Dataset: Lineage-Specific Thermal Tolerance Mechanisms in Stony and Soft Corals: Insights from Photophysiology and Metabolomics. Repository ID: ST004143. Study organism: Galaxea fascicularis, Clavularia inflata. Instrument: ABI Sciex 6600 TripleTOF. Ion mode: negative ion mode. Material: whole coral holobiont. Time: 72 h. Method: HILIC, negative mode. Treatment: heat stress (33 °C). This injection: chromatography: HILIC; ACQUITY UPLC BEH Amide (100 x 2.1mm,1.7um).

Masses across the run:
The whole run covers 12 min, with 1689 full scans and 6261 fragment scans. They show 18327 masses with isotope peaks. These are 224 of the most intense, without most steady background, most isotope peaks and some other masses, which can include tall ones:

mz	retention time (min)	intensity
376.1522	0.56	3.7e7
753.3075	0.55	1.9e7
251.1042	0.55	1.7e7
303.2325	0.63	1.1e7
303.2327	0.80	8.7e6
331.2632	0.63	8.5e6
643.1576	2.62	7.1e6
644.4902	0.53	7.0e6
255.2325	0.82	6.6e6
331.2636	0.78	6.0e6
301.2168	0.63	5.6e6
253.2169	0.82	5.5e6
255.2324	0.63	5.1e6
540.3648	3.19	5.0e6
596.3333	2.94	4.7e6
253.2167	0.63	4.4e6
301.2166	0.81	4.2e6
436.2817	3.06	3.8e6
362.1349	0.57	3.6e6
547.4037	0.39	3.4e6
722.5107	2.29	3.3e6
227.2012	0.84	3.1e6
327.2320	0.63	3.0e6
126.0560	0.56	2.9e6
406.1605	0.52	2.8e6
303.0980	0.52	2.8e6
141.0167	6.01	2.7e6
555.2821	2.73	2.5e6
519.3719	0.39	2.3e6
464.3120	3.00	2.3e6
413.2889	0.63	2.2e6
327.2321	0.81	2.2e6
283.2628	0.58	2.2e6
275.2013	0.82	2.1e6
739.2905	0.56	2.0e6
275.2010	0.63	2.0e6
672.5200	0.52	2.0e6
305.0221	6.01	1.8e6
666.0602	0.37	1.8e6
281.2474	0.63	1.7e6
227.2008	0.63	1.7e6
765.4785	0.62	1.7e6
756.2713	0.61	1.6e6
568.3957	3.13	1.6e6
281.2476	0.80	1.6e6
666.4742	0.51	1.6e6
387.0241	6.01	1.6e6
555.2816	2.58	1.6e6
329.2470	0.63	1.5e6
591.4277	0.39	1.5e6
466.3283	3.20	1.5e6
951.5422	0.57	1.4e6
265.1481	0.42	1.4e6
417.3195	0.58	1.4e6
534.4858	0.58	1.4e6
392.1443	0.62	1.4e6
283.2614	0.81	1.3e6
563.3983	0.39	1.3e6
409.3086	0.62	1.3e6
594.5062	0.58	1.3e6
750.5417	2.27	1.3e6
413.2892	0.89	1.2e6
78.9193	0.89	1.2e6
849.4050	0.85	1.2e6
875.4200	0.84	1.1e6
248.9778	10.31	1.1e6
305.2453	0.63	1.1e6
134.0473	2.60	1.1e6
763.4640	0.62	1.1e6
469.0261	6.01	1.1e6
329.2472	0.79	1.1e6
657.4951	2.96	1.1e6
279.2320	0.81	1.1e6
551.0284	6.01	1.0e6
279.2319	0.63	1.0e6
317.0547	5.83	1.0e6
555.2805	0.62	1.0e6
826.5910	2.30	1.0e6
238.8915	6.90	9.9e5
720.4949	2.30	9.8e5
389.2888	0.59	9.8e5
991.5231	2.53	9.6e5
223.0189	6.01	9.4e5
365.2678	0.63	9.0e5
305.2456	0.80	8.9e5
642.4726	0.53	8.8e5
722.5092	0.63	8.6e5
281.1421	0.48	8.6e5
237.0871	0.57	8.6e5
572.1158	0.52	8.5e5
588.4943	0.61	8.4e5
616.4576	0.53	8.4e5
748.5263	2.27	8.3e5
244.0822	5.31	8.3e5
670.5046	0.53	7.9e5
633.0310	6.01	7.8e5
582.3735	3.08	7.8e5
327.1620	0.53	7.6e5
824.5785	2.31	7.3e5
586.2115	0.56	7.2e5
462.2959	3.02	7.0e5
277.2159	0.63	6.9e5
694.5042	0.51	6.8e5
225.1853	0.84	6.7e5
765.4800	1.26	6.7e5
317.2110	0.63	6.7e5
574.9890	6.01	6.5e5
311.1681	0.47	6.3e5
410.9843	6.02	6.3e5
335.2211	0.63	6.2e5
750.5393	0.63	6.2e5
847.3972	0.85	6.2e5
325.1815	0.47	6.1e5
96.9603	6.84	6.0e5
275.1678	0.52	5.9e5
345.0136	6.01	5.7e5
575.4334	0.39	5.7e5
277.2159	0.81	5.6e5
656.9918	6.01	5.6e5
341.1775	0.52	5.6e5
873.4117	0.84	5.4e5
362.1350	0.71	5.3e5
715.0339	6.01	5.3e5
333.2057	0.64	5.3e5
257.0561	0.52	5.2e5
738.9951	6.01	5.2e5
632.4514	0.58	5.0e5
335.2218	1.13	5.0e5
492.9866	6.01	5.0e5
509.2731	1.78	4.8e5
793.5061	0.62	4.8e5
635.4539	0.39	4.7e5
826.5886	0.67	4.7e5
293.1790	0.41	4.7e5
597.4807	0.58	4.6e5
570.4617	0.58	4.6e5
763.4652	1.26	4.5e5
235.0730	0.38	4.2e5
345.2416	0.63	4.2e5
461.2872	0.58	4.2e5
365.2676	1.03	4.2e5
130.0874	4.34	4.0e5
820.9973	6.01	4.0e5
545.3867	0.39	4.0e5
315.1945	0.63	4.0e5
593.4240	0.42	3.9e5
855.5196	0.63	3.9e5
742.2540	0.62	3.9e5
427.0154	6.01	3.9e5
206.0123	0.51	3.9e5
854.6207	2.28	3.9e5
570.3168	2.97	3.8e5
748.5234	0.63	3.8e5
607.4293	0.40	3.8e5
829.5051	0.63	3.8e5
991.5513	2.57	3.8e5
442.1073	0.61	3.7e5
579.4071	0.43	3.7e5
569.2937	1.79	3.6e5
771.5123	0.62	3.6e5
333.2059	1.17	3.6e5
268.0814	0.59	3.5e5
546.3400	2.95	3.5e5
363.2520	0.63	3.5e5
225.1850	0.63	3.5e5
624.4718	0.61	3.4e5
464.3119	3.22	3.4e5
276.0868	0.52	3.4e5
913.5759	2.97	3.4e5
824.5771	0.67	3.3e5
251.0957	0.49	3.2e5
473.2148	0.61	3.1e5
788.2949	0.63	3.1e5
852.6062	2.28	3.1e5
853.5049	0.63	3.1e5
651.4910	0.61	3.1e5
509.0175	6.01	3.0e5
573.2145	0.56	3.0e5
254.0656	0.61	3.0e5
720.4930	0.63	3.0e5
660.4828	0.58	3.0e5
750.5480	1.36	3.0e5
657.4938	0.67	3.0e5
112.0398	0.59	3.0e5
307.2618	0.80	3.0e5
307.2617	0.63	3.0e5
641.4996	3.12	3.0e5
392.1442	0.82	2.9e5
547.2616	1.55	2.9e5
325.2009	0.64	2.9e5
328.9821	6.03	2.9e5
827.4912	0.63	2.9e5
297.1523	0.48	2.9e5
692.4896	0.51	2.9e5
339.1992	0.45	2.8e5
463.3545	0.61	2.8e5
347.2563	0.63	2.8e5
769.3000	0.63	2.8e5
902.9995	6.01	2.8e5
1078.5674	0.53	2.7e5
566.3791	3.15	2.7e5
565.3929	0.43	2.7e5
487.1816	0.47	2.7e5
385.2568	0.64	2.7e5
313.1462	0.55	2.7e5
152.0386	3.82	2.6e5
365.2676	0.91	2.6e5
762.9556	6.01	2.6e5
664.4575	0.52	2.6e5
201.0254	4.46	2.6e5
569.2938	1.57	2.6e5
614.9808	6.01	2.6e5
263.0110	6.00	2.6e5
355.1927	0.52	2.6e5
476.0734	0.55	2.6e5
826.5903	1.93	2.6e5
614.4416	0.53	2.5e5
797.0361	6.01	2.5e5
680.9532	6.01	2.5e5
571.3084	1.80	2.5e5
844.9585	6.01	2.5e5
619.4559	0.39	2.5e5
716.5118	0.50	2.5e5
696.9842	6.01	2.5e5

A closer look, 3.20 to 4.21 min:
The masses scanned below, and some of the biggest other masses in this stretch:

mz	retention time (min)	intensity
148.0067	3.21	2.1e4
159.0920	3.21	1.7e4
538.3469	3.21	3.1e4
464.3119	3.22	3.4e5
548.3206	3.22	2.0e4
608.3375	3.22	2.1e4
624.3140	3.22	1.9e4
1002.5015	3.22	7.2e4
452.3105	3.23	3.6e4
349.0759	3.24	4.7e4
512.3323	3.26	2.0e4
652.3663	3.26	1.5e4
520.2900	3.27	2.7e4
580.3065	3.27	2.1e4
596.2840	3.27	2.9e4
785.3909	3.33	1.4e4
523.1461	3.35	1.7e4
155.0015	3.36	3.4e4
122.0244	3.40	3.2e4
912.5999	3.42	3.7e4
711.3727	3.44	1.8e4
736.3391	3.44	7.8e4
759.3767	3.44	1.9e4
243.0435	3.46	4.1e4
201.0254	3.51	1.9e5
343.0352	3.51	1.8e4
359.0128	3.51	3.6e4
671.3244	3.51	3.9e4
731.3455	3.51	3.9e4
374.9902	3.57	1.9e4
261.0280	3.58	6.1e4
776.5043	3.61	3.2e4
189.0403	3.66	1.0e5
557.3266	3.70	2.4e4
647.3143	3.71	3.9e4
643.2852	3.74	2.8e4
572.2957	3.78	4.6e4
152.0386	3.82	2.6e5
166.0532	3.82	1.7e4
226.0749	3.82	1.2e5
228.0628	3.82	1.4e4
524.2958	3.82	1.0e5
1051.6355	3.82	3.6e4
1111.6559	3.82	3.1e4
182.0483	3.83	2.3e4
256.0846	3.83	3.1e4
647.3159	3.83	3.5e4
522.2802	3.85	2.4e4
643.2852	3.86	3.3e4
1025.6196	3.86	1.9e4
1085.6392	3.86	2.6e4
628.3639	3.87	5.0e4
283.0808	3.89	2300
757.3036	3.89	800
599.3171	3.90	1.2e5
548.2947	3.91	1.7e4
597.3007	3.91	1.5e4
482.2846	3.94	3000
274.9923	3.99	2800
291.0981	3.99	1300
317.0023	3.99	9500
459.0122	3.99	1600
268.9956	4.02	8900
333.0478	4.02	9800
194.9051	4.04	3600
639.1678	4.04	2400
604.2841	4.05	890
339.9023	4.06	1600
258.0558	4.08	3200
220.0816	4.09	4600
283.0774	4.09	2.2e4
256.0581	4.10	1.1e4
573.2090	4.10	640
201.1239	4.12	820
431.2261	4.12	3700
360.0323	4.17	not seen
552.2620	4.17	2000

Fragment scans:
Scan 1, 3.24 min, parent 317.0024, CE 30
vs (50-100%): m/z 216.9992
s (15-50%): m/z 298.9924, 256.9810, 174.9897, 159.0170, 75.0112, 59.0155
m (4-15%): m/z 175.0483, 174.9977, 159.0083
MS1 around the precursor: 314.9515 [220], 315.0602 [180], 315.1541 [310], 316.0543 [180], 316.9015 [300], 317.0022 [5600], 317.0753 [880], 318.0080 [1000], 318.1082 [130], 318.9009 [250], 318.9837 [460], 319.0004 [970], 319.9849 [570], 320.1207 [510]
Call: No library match. Formula: undetermined. Precursor loses H2O to 298.9924, C2H4O2 to 256.9810.

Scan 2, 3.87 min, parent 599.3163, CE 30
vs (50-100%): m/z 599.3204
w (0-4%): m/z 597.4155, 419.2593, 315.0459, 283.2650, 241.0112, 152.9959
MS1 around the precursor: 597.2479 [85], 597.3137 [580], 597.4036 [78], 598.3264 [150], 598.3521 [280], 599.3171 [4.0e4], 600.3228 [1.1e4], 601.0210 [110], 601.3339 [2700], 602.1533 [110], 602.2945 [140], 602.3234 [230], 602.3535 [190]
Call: Level 3: LPI 18:0 | C27H53O12P | [M-H]-.
Fragment ions:
152.9959 C3H6O5P-
241.0112 C6H10O8P-
283.2650 C18H35O2-
599.3204 precursor

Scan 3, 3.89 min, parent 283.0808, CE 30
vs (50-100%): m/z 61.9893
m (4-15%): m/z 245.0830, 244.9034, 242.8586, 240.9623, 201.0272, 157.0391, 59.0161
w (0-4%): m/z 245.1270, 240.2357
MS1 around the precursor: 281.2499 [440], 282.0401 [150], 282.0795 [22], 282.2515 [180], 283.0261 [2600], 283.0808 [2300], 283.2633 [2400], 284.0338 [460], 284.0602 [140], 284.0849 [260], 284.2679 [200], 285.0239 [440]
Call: Ion formula probably C13H15O7-. Another ion of the same compound would help confirm this. Some main peaks are unassigned, so the spectrum may be mixed. The spectrum may be mixed.

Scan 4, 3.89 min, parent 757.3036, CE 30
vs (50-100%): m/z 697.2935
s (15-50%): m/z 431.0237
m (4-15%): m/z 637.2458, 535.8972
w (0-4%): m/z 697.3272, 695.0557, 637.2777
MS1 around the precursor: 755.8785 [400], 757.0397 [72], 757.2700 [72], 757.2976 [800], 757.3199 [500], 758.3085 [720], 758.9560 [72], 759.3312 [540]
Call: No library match. Formula candidates: C43H51O8P2-, score 0.19.

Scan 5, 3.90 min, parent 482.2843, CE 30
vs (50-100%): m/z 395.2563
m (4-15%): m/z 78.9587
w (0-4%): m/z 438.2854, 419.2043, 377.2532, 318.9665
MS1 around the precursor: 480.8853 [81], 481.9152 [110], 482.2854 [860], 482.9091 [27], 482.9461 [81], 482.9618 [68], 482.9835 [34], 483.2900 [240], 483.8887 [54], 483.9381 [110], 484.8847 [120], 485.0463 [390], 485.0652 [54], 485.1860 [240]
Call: A weak lead: LPS O-16:0, C22H46NO8P, [M-H]-. A better scan would help confirm this. Confidence 0.66.
Fragment ions:
78.9587 O3P-
395.2563 C19H40O6P- (loss of C3H5NO2)

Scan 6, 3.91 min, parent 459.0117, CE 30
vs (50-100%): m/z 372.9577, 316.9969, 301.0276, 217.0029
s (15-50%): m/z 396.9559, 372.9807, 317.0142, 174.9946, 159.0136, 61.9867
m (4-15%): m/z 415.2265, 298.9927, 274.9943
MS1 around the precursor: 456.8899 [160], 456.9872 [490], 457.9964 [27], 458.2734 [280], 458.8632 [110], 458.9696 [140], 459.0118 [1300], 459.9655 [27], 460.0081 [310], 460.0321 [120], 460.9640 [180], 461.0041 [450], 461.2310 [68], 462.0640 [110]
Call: Likely inorganic or metal-containing ion. A better scan would help confirm this. Confidence 0.78.

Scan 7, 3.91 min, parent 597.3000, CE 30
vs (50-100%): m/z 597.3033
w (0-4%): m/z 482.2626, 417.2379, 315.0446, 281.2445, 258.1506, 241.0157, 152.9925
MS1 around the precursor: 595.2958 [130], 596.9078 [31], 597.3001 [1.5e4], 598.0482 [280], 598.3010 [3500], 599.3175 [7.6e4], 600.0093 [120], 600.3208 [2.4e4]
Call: Ion formula probably C27H50O12P-. A better scan would help confirm this.

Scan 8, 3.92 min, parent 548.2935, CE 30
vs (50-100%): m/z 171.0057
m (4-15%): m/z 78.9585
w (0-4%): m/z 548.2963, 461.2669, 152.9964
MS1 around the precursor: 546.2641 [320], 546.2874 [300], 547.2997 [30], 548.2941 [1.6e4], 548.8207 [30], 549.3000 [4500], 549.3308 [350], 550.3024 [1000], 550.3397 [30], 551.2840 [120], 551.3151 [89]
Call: A weak lead: LPS 20:2, C26H48NO9P, [M-H]-. Confidence 0.67.
Fragment ions:
78.9585 O3P-
171.0057 C3H8O6P-
548.2963 precursor

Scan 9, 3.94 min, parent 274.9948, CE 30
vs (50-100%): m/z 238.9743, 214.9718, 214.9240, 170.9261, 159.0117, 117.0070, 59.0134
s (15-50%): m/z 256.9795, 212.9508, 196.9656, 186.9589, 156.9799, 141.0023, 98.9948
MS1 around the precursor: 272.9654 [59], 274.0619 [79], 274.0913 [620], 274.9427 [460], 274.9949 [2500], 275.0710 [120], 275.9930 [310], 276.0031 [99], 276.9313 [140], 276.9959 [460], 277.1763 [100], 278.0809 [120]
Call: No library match. Formula: undetermined. Precursor loses 2 H2O to 238.9743. Fragments with one fitting formula: 59.0134 C2H3O2-.

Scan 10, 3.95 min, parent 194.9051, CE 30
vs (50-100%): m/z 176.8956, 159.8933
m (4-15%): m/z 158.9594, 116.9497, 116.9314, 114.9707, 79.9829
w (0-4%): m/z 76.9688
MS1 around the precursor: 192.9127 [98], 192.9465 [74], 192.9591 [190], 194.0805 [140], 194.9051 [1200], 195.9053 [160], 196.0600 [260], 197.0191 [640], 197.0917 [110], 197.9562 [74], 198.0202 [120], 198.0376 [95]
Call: Likely inorganic or metal-containing ion. Confidence 0.80.

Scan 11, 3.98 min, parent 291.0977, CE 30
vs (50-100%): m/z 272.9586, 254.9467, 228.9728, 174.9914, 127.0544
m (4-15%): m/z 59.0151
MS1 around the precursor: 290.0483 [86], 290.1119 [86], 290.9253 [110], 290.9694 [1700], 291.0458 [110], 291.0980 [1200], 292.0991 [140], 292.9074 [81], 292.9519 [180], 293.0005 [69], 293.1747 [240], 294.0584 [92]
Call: [M+HCOO]- of C13H14N2O3; best candidate, uncertain: Antineoplaston A10, O=C1CCC(NC(=O)Cc2ccccc2)C(=O)N1. The spectrum may be mixed.

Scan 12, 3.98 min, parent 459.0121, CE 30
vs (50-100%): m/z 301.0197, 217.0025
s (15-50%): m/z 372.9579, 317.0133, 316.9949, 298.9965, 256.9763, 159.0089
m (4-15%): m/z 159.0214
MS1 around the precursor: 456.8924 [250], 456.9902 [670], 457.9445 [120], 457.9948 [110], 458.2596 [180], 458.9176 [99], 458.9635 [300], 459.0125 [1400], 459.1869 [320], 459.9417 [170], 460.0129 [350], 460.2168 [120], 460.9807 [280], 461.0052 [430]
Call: Likely inorganic or metal-containing ion. A better scan would help confirm this. Confidence 0.78.

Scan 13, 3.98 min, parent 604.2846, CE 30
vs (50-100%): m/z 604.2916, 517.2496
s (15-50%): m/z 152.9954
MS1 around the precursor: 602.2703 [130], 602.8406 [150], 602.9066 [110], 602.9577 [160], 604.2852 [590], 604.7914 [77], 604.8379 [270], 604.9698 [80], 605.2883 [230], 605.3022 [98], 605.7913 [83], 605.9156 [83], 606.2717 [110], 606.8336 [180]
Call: Ion formula probably C28H47NO11P-. Another ion of the same compound would help confirm this.

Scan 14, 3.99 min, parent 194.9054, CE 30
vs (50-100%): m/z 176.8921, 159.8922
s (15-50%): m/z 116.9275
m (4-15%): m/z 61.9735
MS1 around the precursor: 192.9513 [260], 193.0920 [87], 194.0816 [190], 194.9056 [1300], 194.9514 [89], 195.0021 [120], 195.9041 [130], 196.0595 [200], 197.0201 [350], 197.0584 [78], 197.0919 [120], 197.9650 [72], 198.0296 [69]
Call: Likely inorganic or metal-containing ion. Confidence 0.80.

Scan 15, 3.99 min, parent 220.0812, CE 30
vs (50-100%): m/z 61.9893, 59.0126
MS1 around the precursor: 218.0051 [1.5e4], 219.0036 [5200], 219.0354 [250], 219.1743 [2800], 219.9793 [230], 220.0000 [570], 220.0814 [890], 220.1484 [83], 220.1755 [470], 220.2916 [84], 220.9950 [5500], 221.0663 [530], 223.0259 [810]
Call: The ion is C8H14NO6-. A better scan would help confirm this. The spectrum may be mixed.

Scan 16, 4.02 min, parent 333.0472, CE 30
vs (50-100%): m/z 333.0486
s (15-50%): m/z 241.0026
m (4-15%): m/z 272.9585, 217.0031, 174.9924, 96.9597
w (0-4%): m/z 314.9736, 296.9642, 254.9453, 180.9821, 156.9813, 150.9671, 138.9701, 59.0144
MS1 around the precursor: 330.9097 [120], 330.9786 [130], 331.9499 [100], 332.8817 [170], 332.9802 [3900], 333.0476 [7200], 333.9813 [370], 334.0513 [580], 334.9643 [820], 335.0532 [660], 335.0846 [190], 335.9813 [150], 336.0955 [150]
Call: Ion formula probably C9H17O11S-. Confidence 0.69.
Fragment ions:
59.0144 C2H3O2-
96.9597 HO4S-
138.9701 C2H3O5S-
156.9813 C2H5O6S-
174.9924 C2H7O7S-
217.0031 C4H9O8S-
241.0026 C6H9O8S- (loss of C3H8O3)
333.0486 precursor
Possible structures for C9H18O11S [M-H]- (probability):
O=S(=O)(O)C1(O)C(O)C(CO)OC(OCC(O)CO)C1O 6%
O=S(=O)(O)OC1C(O)C(CO)OC(OCC(O)CO)C1O (in silico) 6%
O=S(=O)(O)OC1C(O)C(CO)OC(OC(CO)CO)C1O (in silico) 5%
something else 83%

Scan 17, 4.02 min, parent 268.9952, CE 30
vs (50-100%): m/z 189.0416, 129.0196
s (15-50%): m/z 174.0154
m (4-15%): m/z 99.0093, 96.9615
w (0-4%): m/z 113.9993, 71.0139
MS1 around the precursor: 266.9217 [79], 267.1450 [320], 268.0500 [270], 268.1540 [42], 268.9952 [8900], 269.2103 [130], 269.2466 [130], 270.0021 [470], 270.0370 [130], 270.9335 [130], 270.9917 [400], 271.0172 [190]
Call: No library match. Formula: undetermined. Fragments with one fitting formula: 129.0196 C5H5O4-, 99.0093 C4H3O3-.

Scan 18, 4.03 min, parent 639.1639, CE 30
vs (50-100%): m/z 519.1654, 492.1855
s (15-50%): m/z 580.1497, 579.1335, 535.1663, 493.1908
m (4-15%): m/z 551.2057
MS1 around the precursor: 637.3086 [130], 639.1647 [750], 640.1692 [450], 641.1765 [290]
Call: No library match. Formula candidates: C38H25F2N4O2S-, score 0.08.

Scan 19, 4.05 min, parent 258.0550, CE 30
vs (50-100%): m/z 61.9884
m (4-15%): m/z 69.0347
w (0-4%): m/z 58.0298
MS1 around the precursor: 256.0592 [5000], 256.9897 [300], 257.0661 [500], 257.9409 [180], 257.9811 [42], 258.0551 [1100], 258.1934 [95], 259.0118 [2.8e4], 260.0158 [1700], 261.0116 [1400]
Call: Ion formula probably C9H12N3O4S-. Confidence 0.89.
Fragment ions:
69.0347 C4H5O-

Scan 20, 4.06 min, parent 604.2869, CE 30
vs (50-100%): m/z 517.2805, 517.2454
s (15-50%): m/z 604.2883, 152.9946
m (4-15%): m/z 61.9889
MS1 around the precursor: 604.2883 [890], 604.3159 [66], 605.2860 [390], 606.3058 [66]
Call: Ion formula probably C28H47NO11P-. Another ion of the same compound would help confirm this.

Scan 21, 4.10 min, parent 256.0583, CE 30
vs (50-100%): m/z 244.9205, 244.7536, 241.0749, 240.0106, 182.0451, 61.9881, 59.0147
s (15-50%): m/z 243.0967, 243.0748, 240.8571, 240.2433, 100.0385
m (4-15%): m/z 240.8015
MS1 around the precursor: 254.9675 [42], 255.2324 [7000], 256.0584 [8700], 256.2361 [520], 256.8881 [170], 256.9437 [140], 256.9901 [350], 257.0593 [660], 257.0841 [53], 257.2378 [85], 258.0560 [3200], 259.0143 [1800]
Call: Elutes with scan 15, and the two masses fit one molecule, C8H15NO6, as [M-H]- there and [M+Cl]- here. The ion is then C8H15ClNO6-.

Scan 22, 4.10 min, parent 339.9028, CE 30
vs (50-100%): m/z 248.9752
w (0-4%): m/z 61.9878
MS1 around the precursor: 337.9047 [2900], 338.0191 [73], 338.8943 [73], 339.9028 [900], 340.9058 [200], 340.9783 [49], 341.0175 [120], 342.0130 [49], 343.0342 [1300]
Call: Likely inorganic or metal-containing ion. A better scan would help confirm this. Confidence 0.78.

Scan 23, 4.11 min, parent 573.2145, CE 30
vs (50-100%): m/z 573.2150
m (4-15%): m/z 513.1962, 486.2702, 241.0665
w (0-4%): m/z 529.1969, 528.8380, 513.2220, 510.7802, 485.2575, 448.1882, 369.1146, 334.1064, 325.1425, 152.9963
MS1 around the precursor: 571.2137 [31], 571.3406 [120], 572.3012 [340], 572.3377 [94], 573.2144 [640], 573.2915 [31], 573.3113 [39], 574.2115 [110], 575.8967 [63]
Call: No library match. Formula: undetermined. Precursor loses C2H4O2 to 513.1962.

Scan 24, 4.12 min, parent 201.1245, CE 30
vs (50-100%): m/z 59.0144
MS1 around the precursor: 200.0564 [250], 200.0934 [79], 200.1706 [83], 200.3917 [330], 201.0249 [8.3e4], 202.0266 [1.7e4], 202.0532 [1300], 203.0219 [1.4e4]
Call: Ion formula probably C9H17N2O3-. A better scan would help confirm this. Confidence 0.84. The spectrum may be mixed.
Fragment ions:
59.0144 C2H3O2-

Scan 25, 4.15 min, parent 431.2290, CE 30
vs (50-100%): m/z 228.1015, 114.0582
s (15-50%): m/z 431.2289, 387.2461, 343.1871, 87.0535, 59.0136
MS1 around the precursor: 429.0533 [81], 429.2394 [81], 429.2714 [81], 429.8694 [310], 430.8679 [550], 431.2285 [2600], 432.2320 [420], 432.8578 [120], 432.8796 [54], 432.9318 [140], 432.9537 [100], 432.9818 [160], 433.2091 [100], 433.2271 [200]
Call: The ion is C22H31N4O5-. A better scan would help confirm this.

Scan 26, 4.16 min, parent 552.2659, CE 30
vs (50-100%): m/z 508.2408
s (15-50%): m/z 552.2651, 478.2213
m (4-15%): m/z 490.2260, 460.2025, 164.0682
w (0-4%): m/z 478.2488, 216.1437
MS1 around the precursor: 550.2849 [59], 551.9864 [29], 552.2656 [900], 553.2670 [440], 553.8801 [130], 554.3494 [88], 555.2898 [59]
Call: C25H38N5O9-; most likely C25H39N5O9 as [M-H]-. No structure assigned. Confidence 0.73.
Fragment ions:
164.0682 C4H10N3O4-
460.2025 C18H30N5O9- (loss of C7H8)
478.2213 C23H32N3O8- (loss of C2H6N2O)
508.2408 C23H34N5O8- (loss of C2H4O)
552.2651 precursor
Possible structures for C25H39N5O9 [M-H]- (probability):
CC(C)CC(NC(=O)C(NC(=O)C(Cc1ccc(O)cc1)NC(=O)C(N)CO)C(C)O)C(=O)NC(C)C(=O)O 13%
something else 87%

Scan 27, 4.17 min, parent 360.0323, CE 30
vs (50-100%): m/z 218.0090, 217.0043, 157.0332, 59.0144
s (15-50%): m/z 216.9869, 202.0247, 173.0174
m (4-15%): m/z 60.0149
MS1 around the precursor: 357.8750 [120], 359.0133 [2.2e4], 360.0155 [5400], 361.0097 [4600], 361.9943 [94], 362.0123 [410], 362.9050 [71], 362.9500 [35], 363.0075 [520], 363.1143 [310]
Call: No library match. Formula candidates: C12H14N3O6S2-, score 0.66. Top candidate: [M-H]- of C12H15N3O6S2. If C12H14N3O6S2-: assigned ions: 173.0174 C9H5N2S-, 157.0332 C7H9O2S-, 59.0144 C2H3O2-.

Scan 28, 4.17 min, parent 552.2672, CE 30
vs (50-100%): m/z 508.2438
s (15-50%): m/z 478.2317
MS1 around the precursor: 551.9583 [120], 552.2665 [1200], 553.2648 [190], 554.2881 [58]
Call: Ion formula probably C25H38N5O9-. A better scan would help confirm this.

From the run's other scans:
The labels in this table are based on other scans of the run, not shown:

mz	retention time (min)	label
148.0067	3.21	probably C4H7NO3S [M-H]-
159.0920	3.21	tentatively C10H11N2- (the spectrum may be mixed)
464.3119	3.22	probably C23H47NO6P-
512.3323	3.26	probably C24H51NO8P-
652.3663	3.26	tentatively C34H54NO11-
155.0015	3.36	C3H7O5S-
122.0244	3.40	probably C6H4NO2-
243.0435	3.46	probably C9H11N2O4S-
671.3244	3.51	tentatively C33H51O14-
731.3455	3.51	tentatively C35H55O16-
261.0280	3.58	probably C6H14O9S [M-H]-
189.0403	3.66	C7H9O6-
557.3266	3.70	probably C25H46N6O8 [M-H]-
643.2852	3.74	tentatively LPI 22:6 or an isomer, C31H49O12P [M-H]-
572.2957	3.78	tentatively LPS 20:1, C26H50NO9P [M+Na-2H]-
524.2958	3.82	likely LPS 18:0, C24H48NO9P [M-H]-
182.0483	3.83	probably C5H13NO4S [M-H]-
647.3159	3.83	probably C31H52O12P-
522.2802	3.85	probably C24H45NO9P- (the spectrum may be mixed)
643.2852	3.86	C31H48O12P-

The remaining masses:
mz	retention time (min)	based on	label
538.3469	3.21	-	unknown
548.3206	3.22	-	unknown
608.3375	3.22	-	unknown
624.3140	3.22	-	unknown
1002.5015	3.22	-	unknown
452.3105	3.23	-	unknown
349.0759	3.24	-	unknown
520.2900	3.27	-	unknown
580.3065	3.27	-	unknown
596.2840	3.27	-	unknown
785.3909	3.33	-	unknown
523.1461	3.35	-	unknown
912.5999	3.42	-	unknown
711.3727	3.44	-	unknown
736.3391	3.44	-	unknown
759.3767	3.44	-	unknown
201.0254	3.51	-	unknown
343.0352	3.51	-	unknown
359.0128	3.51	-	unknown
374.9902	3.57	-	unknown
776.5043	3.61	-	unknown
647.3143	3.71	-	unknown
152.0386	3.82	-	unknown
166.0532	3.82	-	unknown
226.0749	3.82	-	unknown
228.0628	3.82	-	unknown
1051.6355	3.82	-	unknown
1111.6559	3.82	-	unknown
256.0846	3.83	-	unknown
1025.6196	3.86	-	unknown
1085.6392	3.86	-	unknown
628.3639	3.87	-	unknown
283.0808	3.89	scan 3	tentatively C13H15O7- (the spectrum may be mixed)
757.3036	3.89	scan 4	unknown
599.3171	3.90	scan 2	LPI 18:0, C27H53O12P [M-H]-
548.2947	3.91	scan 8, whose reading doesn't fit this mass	unknown
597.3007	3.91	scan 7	tentatively C27H50O12P-
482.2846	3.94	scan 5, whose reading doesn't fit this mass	unknown
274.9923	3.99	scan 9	unknown
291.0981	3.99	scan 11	tentatively Antineoplaston A10, C13H14N2O3 [M+HCOO]- (the spectrum may be mixed)
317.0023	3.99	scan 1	unknown
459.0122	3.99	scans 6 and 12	probably an inorganic or metal-containing ion
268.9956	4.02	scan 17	unknown
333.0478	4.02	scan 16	tentatively C9H17O11S-
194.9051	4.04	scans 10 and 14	probably an inorganic or metal-containing ion
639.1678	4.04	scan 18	unknown
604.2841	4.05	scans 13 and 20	tentatively C28H47NO11P-
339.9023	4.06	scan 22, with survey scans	probably an isotope peak of 337.9042
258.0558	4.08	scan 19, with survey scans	probably an isotope peak of 256.0581, and not the ion that its scan alone suggests
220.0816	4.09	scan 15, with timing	probably [M-H]- of the molecule that gives 256.0581 (C8H15NO6)
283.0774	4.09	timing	probably [M+NO3]- of the molecule that gives 256.0581 (C8H15NO6)
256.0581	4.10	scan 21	probably C8H15ClNO6- (the spectrum may be mixed), which with 220.0816 and 283.0774 fits [M+Cl]- of C8H15NO6
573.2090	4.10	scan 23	unknown
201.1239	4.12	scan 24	tentatively C9H17N2O3- (the spectrum may be mixed)
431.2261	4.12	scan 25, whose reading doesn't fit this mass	unknown
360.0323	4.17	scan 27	unknown
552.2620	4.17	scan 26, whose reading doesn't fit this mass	unknown

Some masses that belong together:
- At 4.10 min, 3 masses probably come from one molecule, C8H15NO6: 256.0581 [M+Cl]-, 220.0816 [M-H]- and 283.0774 [M+NO3]-.